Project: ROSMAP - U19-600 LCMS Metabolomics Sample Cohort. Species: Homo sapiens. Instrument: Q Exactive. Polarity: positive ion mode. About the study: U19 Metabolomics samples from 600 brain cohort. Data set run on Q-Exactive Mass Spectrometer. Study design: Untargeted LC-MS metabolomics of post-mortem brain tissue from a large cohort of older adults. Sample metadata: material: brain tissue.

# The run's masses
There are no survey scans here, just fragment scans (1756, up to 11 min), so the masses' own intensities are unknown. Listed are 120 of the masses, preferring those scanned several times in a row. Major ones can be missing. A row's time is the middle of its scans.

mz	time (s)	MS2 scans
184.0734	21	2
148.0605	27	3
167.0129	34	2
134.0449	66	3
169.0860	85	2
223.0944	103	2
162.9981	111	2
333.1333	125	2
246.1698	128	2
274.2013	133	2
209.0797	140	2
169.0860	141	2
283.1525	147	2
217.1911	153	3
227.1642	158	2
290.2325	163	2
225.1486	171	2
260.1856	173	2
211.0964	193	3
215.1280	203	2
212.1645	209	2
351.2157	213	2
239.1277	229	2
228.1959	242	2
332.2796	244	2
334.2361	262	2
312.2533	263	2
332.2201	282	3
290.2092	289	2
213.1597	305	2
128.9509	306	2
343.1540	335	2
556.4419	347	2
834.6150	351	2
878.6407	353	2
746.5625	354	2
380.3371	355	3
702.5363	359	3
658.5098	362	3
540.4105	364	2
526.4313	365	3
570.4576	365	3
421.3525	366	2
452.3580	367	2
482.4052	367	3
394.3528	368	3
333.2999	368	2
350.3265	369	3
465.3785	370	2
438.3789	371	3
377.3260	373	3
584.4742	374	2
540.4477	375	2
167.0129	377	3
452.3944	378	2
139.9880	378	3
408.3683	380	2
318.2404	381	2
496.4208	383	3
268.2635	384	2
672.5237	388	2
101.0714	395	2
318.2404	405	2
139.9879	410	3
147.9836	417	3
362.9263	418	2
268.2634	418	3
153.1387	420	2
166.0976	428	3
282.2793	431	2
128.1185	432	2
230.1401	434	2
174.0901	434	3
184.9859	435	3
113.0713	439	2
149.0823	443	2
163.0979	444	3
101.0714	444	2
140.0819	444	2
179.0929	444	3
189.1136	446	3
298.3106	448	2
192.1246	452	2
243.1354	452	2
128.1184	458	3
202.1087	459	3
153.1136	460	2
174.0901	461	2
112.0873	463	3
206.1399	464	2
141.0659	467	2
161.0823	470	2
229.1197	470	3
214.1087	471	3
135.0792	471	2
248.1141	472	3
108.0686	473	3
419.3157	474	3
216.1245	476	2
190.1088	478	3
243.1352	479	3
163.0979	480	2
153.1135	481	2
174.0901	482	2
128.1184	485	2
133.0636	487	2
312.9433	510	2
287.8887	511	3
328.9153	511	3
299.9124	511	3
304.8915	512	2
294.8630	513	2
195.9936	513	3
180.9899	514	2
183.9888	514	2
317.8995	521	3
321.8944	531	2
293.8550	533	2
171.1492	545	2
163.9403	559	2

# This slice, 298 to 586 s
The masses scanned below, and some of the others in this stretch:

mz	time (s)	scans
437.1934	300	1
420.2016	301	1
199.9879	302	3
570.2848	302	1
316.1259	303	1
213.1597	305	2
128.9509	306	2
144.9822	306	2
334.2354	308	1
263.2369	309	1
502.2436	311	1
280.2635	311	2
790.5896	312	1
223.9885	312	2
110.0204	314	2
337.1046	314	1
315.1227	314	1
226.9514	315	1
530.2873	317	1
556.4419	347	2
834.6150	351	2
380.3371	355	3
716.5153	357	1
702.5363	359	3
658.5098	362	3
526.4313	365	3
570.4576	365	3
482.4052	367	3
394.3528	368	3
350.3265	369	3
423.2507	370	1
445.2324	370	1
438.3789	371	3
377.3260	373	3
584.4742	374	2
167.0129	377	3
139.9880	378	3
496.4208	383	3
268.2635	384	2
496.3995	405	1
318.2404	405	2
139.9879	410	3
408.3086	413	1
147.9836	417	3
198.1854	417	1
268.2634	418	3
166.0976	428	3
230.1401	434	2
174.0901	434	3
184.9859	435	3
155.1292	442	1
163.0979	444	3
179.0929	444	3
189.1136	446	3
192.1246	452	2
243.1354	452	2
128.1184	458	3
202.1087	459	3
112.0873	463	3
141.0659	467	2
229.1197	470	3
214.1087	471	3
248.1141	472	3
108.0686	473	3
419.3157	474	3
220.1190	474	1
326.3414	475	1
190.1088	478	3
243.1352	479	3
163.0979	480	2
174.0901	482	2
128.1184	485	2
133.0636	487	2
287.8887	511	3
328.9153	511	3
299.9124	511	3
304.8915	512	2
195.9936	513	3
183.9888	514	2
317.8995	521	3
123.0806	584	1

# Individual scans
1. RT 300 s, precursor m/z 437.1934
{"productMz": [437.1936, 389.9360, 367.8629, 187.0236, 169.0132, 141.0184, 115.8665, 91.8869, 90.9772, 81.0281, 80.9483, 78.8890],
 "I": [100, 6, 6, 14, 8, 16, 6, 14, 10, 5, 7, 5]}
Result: The ion is C24H30NaO6+. A better scan would help confirm this.

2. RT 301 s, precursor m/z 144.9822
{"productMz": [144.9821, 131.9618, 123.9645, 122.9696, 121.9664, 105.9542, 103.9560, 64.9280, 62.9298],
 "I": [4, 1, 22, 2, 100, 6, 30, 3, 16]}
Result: Likely inorganic or metal-containing ion. (p = 0.80)

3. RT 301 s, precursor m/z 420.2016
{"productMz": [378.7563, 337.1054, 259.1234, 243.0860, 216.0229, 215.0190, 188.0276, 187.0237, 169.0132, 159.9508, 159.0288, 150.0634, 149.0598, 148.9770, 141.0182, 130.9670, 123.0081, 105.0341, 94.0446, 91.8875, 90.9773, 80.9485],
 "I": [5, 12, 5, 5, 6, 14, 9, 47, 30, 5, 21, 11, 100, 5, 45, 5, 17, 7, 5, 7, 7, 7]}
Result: Likely 2-[2-[2-(2-benzoyloxyethoxy)ethoxy]ethoxy]ethyl benzoate, O=C(OCCOCCOCCOCCOC(=O)c1ccccc1)c1ccccc1 (C22H26O7, [M+NH4]+). (p = 0.71). Class: Benzene and substituted derivatives.
Possible structures for C22H26O7 [M+NH4]+ (probability): 0.71 2-[2-[2-(2-benzoyloxyethoxy)ethoxy]ethoxy]ethyl benzoate, O=C(OCCOCCOCCOCCOC(=O)c1ccccc1)c1ccccc1 | 0.29 something else
Peak formulas, by exact mass: 105.0341: C7H5O+ benzoyl | 141.0182: C6H5O4+ | 149.0598: C9H9O2+ (piece *CCOC(=O)c1ccccc1) | 159.0288: C6H7O5+ | 169.0132: C7H5O5+ | 187.0237: C7H7O6+ | 215.0190: C8H7O7+ | 243.0860: C11H15O6+

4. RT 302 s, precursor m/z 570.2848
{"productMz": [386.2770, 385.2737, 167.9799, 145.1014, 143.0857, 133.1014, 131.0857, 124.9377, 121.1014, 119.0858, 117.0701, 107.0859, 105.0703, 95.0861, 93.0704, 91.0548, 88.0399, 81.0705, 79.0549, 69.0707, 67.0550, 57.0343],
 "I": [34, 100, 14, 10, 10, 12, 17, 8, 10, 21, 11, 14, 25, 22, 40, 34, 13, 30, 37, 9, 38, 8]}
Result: Probably LPS 22:6, C28H44NO9P, as [M+H]+. (p = 0.88).
Peak formulas, by exact mass: 57.0343: C3H5O+ | 67.0550: C5H7+ | 69.0707: C5H9+ | 79.0549: C6H7+ | 81.0705: C6H9+ | 88.0399: C3H6NO2+ | 91.0548: C7H7+ | 93.0704: C7H9+ | 95.0861: C7H11+ | 105.0703: C8H9+ | 107.0859: C8H11+ | 117.0701: C9H9+ | 119.0858: C9H11+ | 121.1014: C9H13+ | 131.0857: C10H11+ | 133.1014: C10H13+ | 143.0857: C11H11+ | 145.1014: C11H13+ | 385.2737: C25H37O3+

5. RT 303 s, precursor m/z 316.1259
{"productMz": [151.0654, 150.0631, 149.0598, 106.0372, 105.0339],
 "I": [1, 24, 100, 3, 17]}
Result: Tentative composition C18H19O5+. What was isolated is the M+1 isotope of that ion. (p = 0.85)

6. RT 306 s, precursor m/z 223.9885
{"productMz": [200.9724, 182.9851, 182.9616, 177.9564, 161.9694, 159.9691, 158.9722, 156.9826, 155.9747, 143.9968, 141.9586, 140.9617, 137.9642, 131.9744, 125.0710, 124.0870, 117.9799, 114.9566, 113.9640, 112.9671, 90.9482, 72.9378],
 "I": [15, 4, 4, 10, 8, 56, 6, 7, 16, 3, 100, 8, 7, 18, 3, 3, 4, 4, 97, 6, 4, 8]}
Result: Likely inorganic or metal-containing ion. (p = 0.80)

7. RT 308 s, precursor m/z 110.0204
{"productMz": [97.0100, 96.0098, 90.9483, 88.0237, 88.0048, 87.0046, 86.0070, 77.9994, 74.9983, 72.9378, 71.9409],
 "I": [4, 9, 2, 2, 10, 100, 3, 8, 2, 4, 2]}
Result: Likely inorganic or metal-containing ion. A better scan would help confirm this. (p = 0.89)

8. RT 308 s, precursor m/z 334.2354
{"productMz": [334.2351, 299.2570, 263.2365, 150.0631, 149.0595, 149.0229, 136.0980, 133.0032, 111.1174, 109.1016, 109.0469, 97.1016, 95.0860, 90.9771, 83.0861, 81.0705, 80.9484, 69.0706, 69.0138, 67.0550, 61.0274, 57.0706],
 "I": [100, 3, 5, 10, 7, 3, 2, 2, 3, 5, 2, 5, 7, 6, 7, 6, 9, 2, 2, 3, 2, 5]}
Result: The ion is C18H33NNaO3+. This ion alone may not settle the call. (p = 0.97).
Peak formulas, by exact mass: 57.0706: C4H9+ | 67.0550: C5H7+ | 69.0706: C5H9+ | 81.0705: C6H9+ | 83.0861: C6H11+ | 95.0860: C7H11+ | 97.1016: C7H13+ | 109.1016: C8H13+ | 111.1174: C8H15+ | 136.0980: C5H14NO3+ | 149.0595: C9H9O2+ | 263.2365: C18H31O+ (loss of H2NNaO2) | 334.2351: C18H33NNaO3+ precursor

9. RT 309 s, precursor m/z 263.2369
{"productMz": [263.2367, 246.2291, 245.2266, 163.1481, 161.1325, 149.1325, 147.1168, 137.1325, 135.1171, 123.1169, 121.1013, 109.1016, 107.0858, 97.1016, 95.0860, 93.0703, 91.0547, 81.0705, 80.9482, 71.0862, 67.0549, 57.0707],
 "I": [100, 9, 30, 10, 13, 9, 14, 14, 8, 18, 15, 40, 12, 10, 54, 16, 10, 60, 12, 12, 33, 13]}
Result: The ion is C18H31O+. (p = 1.00). Class: Fatty Acyls.
Peak formulas, by exact mass: 57.0707: C4H9+ | 67.0549: C5H7+ | 71.0862: C5H11+ | 81.0705: C6H9+ | 91.0547: C7H7+ | 93.0703: C7H9+ | 95.0860: C7H11+ | 97.1016: C7H13+ | 107.0858: C8H11+ | 109.1016: C8H13+ | 121.1013: C9H13+ | 123.1169: C9H15+ | 135.1171: C10H15+ | 137.1325: C10H17+ | 147.1168: C11H15+ | 149.1325: C11H17+ | 161.1325: C12H17+ | 163.1481: C12H19+ | 245.2266: C18H29+ (loss of H2O) | 263.2367: C18H31O+ precursor

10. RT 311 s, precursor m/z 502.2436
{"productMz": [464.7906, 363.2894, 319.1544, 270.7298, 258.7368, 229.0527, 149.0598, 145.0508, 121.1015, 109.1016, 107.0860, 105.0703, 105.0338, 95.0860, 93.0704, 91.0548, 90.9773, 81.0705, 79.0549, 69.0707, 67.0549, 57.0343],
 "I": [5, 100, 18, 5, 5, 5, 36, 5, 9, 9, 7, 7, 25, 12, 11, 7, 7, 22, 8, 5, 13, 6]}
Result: Tentative composition C27H36NO8+. (p = 0.51).
Peak formulas, by exact mass: 57.0343: C3H5O+ | 67.0549: C5H7+ | 69.0707: C5H9+ | 79.0549: C6H7+ | 81.0705: C6H9+ | 91.0548: C7H7+ | 93.0704: C7H9+ | 95.0860: C7H11+ | 105.0338: C7H5O+ | 105.0703: C8H9+ | 107.0860: C8H11+ | 109.1016: C8H13+ | 121.1015: C9H13+ | 145.0508: C6H9O4+ | 149.0598: C9H9O2+ | 319.1544: C18H23O5+

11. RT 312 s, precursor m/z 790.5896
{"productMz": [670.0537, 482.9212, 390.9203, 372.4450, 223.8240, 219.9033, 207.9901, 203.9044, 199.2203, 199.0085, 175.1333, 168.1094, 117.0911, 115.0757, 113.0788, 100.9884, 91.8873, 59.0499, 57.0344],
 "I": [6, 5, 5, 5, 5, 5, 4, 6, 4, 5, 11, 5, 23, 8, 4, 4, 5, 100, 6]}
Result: Tentative composition C39H84NO14+. The call may need more than this one scan. (p = 0.56).
Possible structures for C39H80O14 [M+NH4]+ (probability): 0.39 CC(O)COC(C)COC(C)COC(C)COC(C)COC(C)COC(C)COC(C)COC(C)COC(C)COC(C)COC(C)COC(C)CO | 0.61 something else
Peak formulas, by exact mass: 57.0344: C3H5O+ | 59.0499: C3H7O+ | 115.0757: C6H11O2+ | 117.0911: C6H13O2+ | 175.1333: C9H19O3+

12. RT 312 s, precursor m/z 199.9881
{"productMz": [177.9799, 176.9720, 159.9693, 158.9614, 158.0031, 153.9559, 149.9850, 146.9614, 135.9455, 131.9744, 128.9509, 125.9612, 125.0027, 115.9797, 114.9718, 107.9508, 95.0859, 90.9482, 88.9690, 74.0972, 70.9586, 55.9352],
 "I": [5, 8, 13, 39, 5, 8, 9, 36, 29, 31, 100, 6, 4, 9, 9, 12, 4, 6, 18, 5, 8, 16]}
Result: Likely inorganic or metal-containing ion. (p = 0.80)

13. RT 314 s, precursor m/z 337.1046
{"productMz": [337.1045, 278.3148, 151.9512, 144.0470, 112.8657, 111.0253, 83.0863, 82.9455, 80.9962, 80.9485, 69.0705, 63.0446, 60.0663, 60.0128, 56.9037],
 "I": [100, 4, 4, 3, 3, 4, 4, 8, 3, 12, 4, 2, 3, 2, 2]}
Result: Tentative composition C18H18NaO5+. A better scan would help confirm this.

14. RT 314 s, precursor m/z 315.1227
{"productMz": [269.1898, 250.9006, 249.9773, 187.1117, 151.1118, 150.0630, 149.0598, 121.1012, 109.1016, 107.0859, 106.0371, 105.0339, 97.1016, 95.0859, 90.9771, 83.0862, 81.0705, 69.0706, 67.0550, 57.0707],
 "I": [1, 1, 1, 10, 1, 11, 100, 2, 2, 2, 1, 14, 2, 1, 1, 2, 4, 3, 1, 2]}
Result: Likely Diethylene glycol dibenzoate, O=C(OCCOCCOC(=O)c1ccccc1)c1ccccc1 (C18H18O5, [M+H]+). (p = 0.82).
Possible structures for C18H18O5 [M+H]+ (probability): 0.82 Diethylene glycol dibenzoate, O=C(OCCOCCOC(=O)c1ccccc1)c1ccccc1 | 0.18 something else
Peak formulas, by exact mass: 105.0339: C7H5O+ benzoyl | 149.0598: C9H9O2+ (piece *CCOC(=O)c1ccccc1) | 187.1117: C13H15O+

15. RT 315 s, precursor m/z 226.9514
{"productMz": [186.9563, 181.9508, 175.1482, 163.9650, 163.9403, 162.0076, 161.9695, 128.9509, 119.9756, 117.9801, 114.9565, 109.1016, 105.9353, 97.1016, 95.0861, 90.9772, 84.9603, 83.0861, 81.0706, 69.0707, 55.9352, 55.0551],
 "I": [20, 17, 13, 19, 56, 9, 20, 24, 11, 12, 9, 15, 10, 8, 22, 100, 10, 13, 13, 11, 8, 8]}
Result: Likely salt cluster ion. A better scan would help confirm this. (p = 0.91)

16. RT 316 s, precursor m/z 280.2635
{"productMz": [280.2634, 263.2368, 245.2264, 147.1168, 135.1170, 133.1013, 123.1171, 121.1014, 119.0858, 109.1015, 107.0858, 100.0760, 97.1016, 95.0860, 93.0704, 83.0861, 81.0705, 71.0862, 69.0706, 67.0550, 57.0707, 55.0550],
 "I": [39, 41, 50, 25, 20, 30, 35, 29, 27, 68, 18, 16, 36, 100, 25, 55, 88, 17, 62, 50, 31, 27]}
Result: A weak lead: FA 18:2 amide, C18H33NO, [M+H]+. (p = 0.66).
Peak formulas, by exact mass: 55.0550: C4H7+ | 57.0707: C4H9+ | 67.0550: C5H7+ | 69.0706: C5H9+ | 71.0862: C5H11+ | 81.0705: C6H9+ | 83.0861: C6H11+ | 93.0704: C7H9+ | 95.0860: C7H11+ | 97.1016: C7H13+ | 100.0760: C5H10NO+ | 107.0858: C8H11+ | 109.1015: C8H13+ | 119.0858: C9H11+ | 121.1014: C9H13+ | 123.1171: C9H15+ | 133.1013: C10H13+ | 135.1170: C10H15+ | 147.1168: C11H15+ | 245.2264: C18H29+ (loss of H2O + NH3) | 263.2368: C18H31O+ (loss of NH3) | 280.2634: C18H34NO+ precursor

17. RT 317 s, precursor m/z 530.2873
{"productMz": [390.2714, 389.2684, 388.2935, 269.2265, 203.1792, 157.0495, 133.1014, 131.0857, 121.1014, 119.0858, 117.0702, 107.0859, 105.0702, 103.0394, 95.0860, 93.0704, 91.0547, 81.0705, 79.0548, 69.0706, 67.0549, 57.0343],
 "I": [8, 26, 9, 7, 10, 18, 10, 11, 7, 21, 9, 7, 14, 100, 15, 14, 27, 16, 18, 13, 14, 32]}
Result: The ion is C26H45NO8P+. (p = 0.92). Class: Glycerophospholipids.
Peak formulas, by exact mass: 57.0343: C3H5O+ | 67.0549: C5H7+ | 69.0706: C5H9+ | 79.0548: C6H7+ | 81.0705: C6H9+ | 91.0547: C7H7+ | 93.0704: C7H9+ | 95.0860: C7H11+ | 103.0394: C4H7O3+ | 105.0702: C8H9+ | 107.0859: C8H11+ | 117.0702: C9H9+ | 119.0858: C9H11+ | 121.1014: C9H13+ | 131.0857: C10H11+ | 133.1014: C10H13+ | 157.0495: C7H9O4+ | 203.1792: C15H23+ | 269.2265: C20H29+ | 389.2684: C24H37O4+

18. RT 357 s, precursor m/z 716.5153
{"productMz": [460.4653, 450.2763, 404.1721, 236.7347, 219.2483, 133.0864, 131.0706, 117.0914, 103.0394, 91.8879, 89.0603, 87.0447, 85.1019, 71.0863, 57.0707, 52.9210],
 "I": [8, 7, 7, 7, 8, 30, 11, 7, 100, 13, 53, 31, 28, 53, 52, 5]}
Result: Tentatively CCCCCCCCCCCCCOCCOCCOCCOCCOCCOCCOCCOCCOCCOCCOCC(=O)O or a related isomer (C35H70O13, [M+NH4]+). (p = 0.57). Class: Carboxylic acids and derivatives.
Peak formulas, by exact mass: 57.0707: C4H9+ | 71.0863: C5H11+ | 85.1019: C6H13+ | 87.0447: C4H7O2+ | 89.0603: C4H9O2+ | 103.0394: C4H7O3+ | 117.0914: C6H13O2+ | 131.0706: C6H11O3+ | 133.0864: C6H13O3+

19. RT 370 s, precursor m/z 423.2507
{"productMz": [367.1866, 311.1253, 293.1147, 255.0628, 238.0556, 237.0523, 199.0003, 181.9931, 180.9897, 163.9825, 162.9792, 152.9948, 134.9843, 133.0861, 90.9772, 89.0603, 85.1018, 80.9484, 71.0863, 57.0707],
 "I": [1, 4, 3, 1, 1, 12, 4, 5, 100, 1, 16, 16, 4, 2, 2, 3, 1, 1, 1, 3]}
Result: Likely dibutyl 2-dibutoxyphosphorylbutanedioate, CCCCOC(=O)CC(C(=O)OCCCC)P(=O)(OCCCC)OCCCC (C20H39O7P, [M+H]+). (p = 0.74).
Possible structures for C20H39O7P [M+H]+ (probability): 0.74 dibutyl 2-dibutoxyphosphorylbutanedioate, CCCCOC(=O)CC(C(=O)OCCCC)P(=O)(OCCCC)OCCCC | 0.26 something else
Peak formulas, by exact mass: 134.9843: C3H4O4P+ | 152.9948: C3H6O5P+ | 162.9792: C4H4O5P+ | 180.9897: C4H6O6P+ | 237.0523: C8H14O6P+

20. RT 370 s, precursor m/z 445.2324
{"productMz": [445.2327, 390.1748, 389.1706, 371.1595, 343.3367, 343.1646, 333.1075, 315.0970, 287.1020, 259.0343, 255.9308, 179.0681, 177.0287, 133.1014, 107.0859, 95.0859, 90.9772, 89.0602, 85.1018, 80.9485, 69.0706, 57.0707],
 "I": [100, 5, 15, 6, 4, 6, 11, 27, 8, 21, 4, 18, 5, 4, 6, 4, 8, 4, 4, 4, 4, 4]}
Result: Comes out with scan 19, and the two masses fit one molecule, C20H39O7P, as [M+H]+ there and [M+Na]+ here. So this ion is probably C20H39NaO7P+.
Possible structures for C20H39O7P [M+Na]+ (probability): 0.54 dibutyl 2-dibutoxyphosphorylbutanedioate, CCCCOC(=O)CC(C(=O)OCCCC)P(=O)(OCCCC)OCCCC | 0.06 CC(C)COC(=O)CC(C(=O)OCC(C)C)P(=O)(OCC(C)C)OCC(C)C (in silico) | 0.40 something else
Peak formulas, by exact mass: 57.0707: C4H9+ | 69.0706: C5H9+ | 85.1018: C6H13+ | 89.0602: C4H9O2+ | 95.0859: C7H11+ | 107.0859: C8H11+ | 133.1014: C10H13+ | 177.0287: C4H11NaO4P+ | 179.0681: C8H12NaO3+ | 259.0343: C8H13NaO6P+ | 287.1020: C11H21NaO5P+ | 315.0970: C12H21NaO6P+ | 333.1075: C12H23NaO7P+ | 343.1646: C15H29NaO5P+ | 371.1595: C16H29NaO6P+ (loss of C4H10O) | 389.1706: C16H31NaO7P+ (loss of C4H8) | 445.2327: C20H39NaO7P+ precursor

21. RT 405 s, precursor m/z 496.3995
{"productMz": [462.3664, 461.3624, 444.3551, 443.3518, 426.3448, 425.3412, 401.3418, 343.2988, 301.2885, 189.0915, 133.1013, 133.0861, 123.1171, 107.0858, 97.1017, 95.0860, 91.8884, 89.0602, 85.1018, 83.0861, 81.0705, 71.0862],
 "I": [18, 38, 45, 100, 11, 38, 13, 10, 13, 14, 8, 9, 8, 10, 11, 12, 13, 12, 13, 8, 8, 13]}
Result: Ion C29H54NO5+, likely [M+NH4]+ of C29H50O5; structure open. (p = 0.97).
Peak formulas, by exact mass: 71.0862: C5H11+ | 81.0705: C6H9+ | 83.0861: C6H11+ | 85.1018: C6H13+ | 95.0860: C7H11+ | 97.1017: C7H13+ | 107.0858: C8H11+ | 123.1171: C9H15+ | 133.1013: C10H13+ | 189.0915: C12H13O2+ | 401.3418: C27H45O2+ | 425.3412: C29H45O2+ | 443.3518: C29H47O3+ (loss of 2 H2O + NH3) | 461.3624: C29H49O4+ (loss of H2O + NH3)

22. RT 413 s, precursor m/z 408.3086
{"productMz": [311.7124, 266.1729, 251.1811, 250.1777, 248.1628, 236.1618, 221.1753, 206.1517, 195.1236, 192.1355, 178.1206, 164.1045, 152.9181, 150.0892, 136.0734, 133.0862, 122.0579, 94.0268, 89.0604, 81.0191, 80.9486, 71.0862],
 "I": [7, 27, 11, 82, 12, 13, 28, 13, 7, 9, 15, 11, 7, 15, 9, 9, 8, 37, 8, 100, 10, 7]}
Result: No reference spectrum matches. No formula scored well. Small ions: 133.0862 C6H13O3+.

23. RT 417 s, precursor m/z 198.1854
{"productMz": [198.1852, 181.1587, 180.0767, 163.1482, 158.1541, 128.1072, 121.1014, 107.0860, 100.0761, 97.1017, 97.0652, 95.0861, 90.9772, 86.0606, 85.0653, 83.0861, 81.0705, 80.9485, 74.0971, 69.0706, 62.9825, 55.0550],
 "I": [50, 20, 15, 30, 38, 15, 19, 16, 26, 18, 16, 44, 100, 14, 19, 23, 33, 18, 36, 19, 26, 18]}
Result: The ion is C12H24NO+. A better scan would help confirm this. (p = 0.98).
Peak formulas, by exact mass: 55.0550: C4H7+ | 69.0706: C5H9+ | 74.0971: C4H12N+ | 81.0705: C6H9+ | 83.0861: C6H11+ | 85.0653: C5H9O+ | 86.0606: C4H8NO+ | 95.0861: C7H11+ | 97.0652: C6H9O+ | 97.1017: C7H13+ | 100.0761: C5H10NO+ (loss of C7H14) | 107.0860: C8H11+ | 121.1014: C9H13+ | 128.1072: C7H14NO+ (loss of C5H10) | 158.1541: C9H20NO+ (loss of C3H4) | 163.1482: C12H19+ (loss of H2O + NH3) | 181.1587: C12H21O+ (loss of NH3) | 198.1852: C12H24NO+ precursor

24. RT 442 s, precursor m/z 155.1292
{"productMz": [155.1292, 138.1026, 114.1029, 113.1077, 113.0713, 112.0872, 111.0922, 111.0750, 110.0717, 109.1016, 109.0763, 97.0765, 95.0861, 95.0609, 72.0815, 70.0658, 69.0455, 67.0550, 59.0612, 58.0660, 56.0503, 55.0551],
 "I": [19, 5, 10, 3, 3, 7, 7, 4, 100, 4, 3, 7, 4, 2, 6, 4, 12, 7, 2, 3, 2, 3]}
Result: The ion is C7H15N4+. (p = 1.00).
Peak formulas, by exact mass: 67.0550: C5H7+ (loss of C2H8N4) | 69.0455: C3H5N2+ (loss of C4H10N2) | 70.0658: C4H8N+ (loss of C3H7N3) | 72.0815: C4H10N+ (loss of C3H5N3) | 97.0765: C5H9N2+ (loss of C2H6N2) | 110.0717: C5H8N3+ (loss of C2H7N) | 111.0922: C6H11N2+ (loss of CH4N2) | 112.0872: C5H10N3+ (loss of C2H5N) | 114.1029: C5H12N3+ (loss of C2H3N) | 138.1026: C7H12N3+ (loss of NH3) | 155.1292: C7H15N4+ precursor

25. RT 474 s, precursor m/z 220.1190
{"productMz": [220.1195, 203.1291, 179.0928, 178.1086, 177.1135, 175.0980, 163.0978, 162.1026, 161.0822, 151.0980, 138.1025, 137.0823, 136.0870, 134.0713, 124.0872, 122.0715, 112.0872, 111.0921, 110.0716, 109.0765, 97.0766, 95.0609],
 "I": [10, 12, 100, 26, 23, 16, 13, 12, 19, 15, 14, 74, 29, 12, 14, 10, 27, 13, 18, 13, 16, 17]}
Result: Tentative composition C10H14N5O+. (p = 0.69).
Peak formulas, by exact mass: 95.0609: C5H7N2+ | 97.0766: C5H9N2+ | 109.0765: C6H9N2+ | 110.0716: C5H8N3+ | 111.0921: C6H11N2+ | 112.0872: C5H10N3+ | 122.0715: C6H8N3+ (loss of C4H6N2O) | 124.0872: C6H10N3+ (loss of C4H4N2O) | 134.0713: C7H8N3+ (loss of C3H6N2O) | 136.0870: C7H10N3+ (loss of C3H4N2O) | 137.0823: C6H9N4+ (loss of C4H5NO) | 138.1025: C7H12N3+ (loss of C3H2N2O) | 151.0980: C7H11N4+ (loss of C3H3NO) | 161.0822: C8H9N4+ (loss of C2H5NO) | 162.1026: C9H12N3+ (loss of CH2N2O) | 163.0978: C8H11N4+ (loss of C2H3NO) | 175.0980: C9H11N4+ (loss of CH3NO) | 178.1086: C8H12N5+ (loss of C2H2O) | 179.0928: C8H11N4O+ (loss of C2H3N) | 220.1195: C10H14N5O+ precursor

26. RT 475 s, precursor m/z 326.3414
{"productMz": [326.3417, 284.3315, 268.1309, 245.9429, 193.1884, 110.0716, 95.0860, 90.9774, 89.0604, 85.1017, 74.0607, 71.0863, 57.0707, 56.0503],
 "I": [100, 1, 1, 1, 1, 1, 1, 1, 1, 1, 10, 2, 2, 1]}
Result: Ion C21H44NO+, likely [M+H]+ of C21H43NO; structure open. (p = 0.94). Class: Carboxylic acids and derivatives.
Possible structures for C21H43NO [M+H]+ (probability): 0.48 N-methyl-N-octadecylacetamide, CCCCCCCCCCCCCCCCCCN(C)C(C)=O | 0.52 something else
Peak formulas, by exact mass: 56.0503: C3H6N+ | 57.0707: C4H9+ | 71.0863: C5H11+ | 74.0607: C3H8NO+ | 85.1017: C6H13+ | 95.0860: C7H11+ | 284.3315: C19H42N+ (loss of C2H2O) | 326.3417: C21H44NO+ precursor

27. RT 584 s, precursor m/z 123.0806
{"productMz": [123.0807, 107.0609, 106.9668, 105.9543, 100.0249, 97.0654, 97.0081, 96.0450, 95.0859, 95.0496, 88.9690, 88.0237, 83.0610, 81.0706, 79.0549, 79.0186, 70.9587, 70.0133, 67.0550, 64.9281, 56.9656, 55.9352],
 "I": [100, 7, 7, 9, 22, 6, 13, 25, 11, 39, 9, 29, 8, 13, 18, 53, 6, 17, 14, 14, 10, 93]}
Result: Ion C8H11O+, likely [M+H]+ of C8H10O; structure open.

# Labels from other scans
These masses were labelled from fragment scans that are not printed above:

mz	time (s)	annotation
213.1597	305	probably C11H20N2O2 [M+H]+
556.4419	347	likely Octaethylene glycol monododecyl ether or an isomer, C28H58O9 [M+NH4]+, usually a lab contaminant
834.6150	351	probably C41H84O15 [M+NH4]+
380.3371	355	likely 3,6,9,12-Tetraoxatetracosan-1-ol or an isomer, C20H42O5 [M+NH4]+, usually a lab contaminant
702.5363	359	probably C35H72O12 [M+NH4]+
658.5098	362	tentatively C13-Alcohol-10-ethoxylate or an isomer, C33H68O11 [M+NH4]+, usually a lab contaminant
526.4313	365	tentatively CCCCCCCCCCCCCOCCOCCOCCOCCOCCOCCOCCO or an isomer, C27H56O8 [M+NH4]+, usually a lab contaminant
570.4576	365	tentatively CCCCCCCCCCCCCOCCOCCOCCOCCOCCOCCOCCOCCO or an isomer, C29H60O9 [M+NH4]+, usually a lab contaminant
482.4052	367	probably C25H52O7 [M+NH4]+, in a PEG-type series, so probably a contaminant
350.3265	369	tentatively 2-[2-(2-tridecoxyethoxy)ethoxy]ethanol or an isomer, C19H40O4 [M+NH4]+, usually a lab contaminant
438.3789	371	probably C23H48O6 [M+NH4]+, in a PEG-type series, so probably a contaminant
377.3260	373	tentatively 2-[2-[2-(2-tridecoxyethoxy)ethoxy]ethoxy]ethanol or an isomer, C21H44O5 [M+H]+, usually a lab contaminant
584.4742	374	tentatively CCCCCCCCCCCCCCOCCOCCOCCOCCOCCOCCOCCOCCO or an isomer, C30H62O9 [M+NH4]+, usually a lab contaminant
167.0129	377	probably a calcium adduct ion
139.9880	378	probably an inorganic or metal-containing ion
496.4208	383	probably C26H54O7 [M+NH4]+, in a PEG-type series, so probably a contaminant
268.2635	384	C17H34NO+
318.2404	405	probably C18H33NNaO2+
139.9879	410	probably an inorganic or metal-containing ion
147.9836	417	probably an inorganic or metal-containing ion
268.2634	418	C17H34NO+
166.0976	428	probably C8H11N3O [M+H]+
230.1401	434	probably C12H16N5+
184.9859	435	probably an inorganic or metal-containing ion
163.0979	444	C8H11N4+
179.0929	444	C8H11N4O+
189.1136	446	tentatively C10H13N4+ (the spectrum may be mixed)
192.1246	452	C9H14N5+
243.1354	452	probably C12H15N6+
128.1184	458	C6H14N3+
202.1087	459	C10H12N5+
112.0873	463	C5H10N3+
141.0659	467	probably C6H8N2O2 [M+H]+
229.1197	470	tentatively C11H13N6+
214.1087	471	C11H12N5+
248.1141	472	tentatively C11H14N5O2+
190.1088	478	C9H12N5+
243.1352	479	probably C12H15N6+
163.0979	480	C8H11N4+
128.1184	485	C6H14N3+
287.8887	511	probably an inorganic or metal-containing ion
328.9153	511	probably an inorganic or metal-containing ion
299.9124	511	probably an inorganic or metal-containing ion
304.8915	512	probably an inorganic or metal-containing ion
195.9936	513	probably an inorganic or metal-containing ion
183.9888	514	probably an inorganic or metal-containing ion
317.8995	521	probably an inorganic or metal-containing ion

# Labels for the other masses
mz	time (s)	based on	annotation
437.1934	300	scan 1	probably C24H30NaO6+
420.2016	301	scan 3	likely 2-[2-[2-(2-benzoyloxyethoxy)ethoxy]ethoxy]ethyl benzoate, C22H26O7 [M+NH4]+, usually a lab contaminant
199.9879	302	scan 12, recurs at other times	probably an inorganic or metal-containing ion (perhaps background, or a peak's tail)
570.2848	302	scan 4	likely LPS 22:6, C28H44NO9P [M+H]+
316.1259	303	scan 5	perhaps an isotope peak of C18H19O5+
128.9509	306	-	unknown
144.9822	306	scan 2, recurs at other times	probably an inorganic or metal-containing ion (perhaps background, or a peak's tail)
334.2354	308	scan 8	probably C18H33NNaO3+
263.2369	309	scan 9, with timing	probably [M+H-NH3]+ of the molecule that gives 280.2635 (tentatively FA 18:2 amide)
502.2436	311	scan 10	tentatively C27H36NO8+
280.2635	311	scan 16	tentatively FA 18:2 amide, C18H33NO [M+H]+
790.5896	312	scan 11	tentatively C39H84NO14+
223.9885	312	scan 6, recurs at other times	probably an inorganic or metal-containing ion (perhaps background, or a peak's tail)
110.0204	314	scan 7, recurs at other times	probably an inorganic or metal-containing ion (perhaps background, or a peak's tail)
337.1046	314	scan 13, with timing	probably [M+Na]+ of the molecule that gives 315.1227 (likely Diethylene glycol dibenzoate), usually a lab contaminant
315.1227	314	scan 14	likely Diethylene glycol dibenzoate, C18H18O5 [M+H]+, usually a lab contaminant
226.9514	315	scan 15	probably a salt cluster ion
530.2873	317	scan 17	C26H45NO8P+
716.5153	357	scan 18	tentatively CCCCCCCCCCCCCOCCOCCOCCOCCOCCOCCOCCOCCOCCOCCOCC(=O)O or an isomer, C35H70O13 [M+NH4]+, usually a lab contaminant
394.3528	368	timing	probably [M+NH4]+ of the molecule that gives 377.3260 (C21H44O5), usually a lab contaminant
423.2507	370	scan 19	likely dibutyl 2-dibutoxyphosphorylbutanedioate, C20H39O7P [M+H]+, usually a lab contaminant
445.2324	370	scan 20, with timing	probably [M+Na]+ of the molecule that gives 423.2507 (likely dibutyl 2-dibutoxyphosphorylbutanedioate), usually a lab contaminant
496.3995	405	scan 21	probably C29H50O5 [M+NH4]+
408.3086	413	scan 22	unknown
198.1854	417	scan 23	probably C12H24NO+
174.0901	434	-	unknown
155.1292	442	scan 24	C7H15N4+
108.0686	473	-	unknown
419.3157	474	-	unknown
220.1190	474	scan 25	tentatively C10H14N5O+
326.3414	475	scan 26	probably C21H43NO [M+H]+
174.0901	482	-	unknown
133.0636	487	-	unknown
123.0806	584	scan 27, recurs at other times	probably C8H10O [M+H]+ (perhaps background, or a peak's tail)

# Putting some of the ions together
- At 311 s, 2 masses probably come from one molecule, tentatively FA 18:2 amide (C18H33NO): 280.2635 [M+H]+ and 263.2369 [M+H-NH3]+.
- At 314 s, 2 masses probably come from one molecule, likely Diethylene glycol dibenzoate (C18H18O5), usually a lab contaminant: 315.1227 [M+H]+ and 337.1046 [M+Na]+.
- At 370 s, 2 masses probably come from one molecule, likely dibutyl 2-dibutoxyphosphorylbutanedioate (C20H39O7P), usually a lab contaminant: 423.2507 [M+H]+ and 445.2324 [M+Na]+.
- At 373 s, 2 masses probably come from one molecule, tentatively 2-[2-[2-(2-tridecoxyethoxy)ethoxy]ethoxy]ethanol or an isomer (C21H44O5), usually a lab contaminant: 377.3260 [M+H]+ and 394.3528 [M+NH4]+.